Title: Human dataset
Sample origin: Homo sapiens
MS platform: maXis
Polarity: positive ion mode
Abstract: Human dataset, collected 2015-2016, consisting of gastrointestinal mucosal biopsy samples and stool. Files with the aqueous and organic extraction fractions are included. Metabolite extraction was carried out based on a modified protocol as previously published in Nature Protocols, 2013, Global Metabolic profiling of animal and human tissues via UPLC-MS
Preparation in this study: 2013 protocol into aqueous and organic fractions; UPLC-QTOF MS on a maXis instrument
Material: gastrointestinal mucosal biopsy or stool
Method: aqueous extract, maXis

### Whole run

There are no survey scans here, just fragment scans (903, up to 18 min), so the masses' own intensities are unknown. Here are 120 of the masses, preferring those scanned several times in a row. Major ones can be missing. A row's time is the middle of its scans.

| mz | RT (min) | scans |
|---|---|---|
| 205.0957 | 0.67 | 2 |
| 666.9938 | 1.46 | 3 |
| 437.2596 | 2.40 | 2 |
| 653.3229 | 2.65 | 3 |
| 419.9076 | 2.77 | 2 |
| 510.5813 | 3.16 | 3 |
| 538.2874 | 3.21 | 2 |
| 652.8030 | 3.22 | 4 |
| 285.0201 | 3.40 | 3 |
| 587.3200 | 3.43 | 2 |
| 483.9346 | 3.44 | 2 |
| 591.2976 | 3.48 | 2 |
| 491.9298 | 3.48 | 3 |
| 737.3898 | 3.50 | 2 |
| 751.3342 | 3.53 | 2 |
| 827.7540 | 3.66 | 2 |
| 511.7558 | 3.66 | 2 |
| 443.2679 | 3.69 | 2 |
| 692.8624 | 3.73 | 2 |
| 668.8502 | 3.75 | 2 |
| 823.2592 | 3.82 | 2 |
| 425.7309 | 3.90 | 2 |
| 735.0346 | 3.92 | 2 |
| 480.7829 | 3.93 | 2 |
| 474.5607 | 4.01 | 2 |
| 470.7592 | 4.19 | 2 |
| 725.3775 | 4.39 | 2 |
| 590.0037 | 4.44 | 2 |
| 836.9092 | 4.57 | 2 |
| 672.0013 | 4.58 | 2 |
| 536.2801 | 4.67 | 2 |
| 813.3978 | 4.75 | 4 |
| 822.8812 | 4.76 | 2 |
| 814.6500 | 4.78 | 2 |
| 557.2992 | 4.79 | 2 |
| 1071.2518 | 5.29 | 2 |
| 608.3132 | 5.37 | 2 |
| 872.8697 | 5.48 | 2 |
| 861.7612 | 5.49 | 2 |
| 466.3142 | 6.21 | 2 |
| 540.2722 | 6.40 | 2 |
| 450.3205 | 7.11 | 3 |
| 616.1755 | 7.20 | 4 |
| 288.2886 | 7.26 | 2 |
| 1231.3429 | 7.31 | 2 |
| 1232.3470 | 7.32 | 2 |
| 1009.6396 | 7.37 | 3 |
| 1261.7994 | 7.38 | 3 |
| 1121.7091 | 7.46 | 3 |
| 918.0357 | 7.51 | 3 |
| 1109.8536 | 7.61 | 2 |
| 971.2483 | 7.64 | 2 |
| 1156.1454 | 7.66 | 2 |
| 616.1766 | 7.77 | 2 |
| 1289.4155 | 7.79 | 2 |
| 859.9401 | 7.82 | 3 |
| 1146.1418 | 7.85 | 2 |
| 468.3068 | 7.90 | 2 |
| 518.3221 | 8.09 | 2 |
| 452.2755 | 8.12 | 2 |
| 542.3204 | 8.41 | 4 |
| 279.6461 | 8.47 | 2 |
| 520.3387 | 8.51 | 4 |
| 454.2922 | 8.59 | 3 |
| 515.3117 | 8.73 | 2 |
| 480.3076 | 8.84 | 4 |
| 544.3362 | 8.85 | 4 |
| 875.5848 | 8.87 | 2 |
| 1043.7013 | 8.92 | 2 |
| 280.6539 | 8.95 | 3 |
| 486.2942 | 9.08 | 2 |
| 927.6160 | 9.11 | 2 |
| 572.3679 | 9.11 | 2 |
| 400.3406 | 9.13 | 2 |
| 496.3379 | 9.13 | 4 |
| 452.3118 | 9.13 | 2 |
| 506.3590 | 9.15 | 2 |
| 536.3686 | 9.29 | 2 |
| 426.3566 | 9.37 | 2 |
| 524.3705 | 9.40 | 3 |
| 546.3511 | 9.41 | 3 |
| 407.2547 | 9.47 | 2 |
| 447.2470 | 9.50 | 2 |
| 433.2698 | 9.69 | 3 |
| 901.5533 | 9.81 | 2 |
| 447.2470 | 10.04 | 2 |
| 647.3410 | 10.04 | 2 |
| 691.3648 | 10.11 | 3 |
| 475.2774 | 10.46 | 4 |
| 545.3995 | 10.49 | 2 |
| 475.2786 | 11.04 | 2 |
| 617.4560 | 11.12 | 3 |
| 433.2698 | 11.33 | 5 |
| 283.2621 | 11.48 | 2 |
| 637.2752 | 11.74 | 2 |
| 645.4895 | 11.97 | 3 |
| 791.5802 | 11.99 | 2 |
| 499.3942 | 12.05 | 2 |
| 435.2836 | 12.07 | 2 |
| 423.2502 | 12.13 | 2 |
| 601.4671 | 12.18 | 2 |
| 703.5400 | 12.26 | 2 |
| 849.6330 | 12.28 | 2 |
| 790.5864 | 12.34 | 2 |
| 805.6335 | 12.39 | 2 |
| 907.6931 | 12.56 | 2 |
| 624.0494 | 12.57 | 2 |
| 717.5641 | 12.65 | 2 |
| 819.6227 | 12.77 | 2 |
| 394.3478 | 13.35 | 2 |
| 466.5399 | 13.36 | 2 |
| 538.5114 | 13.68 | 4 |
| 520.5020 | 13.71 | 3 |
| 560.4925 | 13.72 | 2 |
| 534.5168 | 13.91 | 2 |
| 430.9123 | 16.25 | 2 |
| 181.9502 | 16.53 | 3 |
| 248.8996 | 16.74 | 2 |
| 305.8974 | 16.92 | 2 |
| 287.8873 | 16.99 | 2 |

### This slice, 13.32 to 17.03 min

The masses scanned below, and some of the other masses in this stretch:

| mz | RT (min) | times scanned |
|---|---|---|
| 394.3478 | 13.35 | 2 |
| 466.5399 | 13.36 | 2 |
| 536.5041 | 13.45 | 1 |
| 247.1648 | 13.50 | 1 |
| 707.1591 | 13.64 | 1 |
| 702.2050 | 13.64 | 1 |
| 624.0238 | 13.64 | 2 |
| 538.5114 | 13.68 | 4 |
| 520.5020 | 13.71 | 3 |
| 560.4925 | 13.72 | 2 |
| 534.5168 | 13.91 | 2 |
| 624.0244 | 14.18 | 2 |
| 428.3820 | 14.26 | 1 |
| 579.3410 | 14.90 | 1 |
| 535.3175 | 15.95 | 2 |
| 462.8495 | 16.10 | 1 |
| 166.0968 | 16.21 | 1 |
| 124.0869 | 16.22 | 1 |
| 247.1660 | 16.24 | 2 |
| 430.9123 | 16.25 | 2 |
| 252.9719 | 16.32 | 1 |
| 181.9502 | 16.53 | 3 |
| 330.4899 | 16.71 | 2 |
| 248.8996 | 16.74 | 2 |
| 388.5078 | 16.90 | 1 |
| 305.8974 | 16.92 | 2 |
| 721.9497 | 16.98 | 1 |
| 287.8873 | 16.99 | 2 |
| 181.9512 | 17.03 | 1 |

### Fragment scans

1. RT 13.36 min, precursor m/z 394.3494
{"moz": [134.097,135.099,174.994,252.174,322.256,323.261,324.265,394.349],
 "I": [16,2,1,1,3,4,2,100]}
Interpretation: Small ions: 134.097 C9H12N+. Formula candidates: C25H48NS+ 0.12. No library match.

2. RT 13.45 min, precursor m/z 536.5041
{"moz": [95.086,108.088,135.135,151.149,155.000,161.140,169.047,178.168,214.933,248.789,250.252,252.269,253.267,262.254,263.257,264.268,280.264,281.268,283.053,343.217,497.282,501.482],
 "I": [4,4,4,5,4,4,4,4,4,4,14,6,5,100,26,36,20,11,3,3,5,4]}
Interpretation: C34H66NO3+; most likely C34H65NO3 as [M+H]+. No structure assigned. Estimated probability 0.91. Likely class: Sphingolipids.
Assigned peaks:
  280.264 C18H34NO+
  264.268 C18H34N+
  262.254 C18H32N+
  252.269 C17H34N+
  250.252 C17H32N+
  151.149 C11H19+

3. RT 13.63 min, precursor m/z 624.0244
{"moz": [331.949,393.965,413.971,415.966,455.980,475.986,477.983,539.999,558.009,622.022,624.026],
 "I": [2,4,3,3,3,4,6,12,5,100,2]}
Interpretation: Reads as inorganic or metal-containing ion. A better scan would help confirm this. Estimated probability 0.71.

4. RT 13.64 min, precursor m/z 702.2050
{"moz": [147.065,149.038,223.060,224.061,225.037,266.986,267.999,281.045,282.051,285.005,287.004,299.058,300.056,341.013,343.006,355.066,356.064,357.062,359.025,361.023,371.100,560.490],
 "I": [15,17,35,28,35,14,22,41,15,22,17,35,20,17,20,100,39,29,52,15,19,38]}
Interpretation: Reads as siloxane background ion. Estimated probability 0.95.

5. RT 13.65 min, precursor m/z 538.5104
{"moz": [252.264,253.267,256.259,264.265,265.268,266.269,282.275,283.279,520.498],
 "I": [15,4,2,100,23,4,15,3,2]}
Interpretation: Best ion formula, uncertain: C34H66NO3+. The selected precursor is its M+2 isotope peak.

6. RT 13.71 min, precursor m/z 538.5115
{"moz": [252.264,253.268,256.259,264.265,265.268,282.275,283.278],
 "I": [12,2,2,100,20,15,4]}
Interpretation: Formula candidates: C36H64N3+ 0.09. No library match.

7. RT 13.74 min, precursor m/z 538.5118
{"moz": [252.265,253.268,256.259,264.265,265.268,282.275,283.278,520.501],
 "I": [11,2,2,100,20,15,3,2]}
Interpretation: Formula candidates: C36H64N3+ 0.09. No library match.

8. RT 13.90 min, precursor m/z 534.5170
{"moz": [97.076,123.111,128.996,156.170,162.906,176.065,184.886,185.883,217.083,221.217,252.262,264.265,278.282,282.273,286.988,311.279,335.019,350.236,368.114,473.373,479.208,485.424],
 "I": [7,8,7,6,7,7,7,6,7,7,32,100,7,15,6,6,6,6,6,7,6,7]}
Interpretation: Small ions: 97.076 C5H9N2+. No formula scored well. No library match.

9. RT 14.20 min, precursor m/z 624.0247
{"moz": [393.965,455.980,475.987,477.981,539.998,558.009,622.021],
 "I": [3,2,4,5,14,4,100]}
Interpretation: Reads as inorganic or metal-containing ion. A better scan would help confirm this. Estimated probability 0.74.

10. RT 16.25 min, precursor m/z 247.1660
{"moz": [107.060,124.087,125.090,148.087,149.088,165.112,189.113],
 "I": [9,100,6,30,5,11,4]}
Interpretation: Best ion formula, uncertain: C12H19N6+. Estimated probability 0.74.
Assigned peaks:
  165.112 C8H13N4+ (C4H6N2 lost)
  148.087 C8H10N3+ (C4H9N3 lost)
  124.087 C6H10N3+
  107.060 C6H7N2+

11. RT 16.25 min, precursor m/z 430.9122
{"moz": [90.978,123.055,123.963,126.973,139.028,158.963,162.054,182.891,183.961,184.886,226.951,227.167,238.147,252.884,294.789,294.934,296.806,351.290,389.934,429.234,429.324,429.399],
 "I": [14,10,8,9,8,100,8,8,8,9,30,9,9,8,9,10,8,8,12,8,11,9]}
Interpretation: Reads as salt cluster ion. A better scan would help confirm this. Estimated probability 0.78.

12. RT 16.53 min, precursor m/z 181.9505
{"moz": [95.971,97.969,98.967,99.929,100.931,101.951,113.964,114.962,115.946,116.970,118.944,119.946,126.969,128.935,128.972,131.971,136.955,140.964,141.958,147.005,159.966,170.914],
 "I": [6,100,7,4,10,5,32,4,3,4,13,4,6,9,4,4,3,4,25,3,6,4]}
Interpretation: Reads as inorganic or metal-containing ion. Estimated probability 0.80.

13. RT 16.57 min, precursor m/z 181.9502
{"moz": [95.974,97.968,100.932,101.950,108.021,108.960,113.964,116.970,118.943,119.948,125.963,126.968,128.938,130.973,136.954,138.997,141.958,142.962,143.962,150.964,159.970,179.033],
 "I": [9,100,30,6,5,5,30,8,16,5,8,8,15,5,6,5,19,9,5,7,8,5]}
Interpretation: Reads as inorganic or metal-containing ion. Estimated probability 0.80.

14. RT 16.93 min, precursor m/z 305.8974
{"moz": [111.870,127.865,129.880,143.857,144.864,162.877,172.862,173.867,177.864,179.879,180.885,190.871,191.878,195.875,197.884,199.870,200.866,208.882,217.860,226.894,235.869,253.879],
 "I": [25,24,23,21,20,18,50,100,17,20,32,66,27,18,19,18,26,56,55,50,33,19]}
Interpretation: Reads as inorganic or metal-containing ion. Estimated probability 0.80.

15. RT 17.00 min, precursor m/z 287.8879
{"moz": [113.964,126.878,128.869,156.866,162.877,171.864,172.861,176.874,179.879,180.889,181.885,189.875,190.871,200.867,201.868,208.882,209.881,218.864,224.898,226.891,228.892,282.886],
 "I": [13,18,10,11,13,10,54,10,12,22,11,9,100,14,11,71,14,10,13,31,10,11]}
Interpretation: Reads as inorganic or metal-containing ion. A better scan would help confirm this. Estimated probability 0.78.

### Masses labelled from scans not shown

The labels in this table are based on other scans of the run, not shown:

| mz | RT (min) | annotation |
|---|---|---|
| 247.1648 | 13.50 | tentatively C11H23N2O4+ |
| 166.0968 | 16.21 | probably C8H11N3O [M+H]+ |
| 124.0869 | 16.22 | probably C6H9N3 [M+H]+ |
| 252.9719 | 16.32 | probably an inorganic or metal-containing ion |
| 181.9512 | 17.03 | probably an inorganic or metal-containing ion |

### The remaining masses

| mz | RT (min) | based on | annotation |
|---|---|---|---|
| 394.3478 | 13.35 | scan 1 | unassigned |
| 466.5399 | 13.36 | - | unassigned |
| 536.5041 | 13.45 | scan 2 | probably C34H65NO3 [M+H]+ |
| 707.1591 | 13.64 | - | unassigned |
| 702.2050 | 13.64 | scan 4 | probably a siloxane background ion |
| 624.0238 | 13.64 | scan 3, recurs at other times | probably an inorganic or metal-containing ion (perhaps background, or a peak's tail) |
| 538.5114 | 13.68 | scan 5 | perhaps an isotope peak of C34H66NO3+ |
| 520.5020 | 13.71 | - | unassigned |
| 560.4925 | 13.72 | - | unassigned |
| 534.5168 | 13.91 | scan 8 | unassigned |
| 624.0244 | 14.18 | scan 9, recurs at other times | probably an inorganic or metal-containing ion (perhaps background, or a peak's tail) |
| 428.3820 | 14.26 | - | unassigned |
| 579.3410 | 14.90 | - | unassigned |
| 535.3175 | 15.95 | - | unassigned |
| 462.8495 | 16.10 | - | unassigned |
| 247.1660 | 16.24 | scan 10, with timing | probably [2M+H]+ of the molecule that gives 124.0869 (C6H9N3) |
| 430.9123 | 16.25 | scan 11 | probably a salt cluster ion |
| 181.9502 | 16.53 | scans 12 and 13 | probably an inorganic or metal-containing ion |
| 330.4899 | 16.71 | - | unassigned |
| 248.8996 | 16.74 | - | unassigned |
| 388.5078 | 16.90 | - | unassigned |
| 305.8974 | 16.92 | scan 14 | probably an inorganic or metal-containing ion |
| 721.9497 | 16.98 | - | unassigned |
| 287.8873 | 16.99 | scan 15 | probably an inorganic or metal-containing ion |

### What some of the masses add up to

- At 16.22 min, 2 masses probably come from one molecule, C6H9N3: 124.0869 [M+H]+ and 247.1660 [2M+H]+.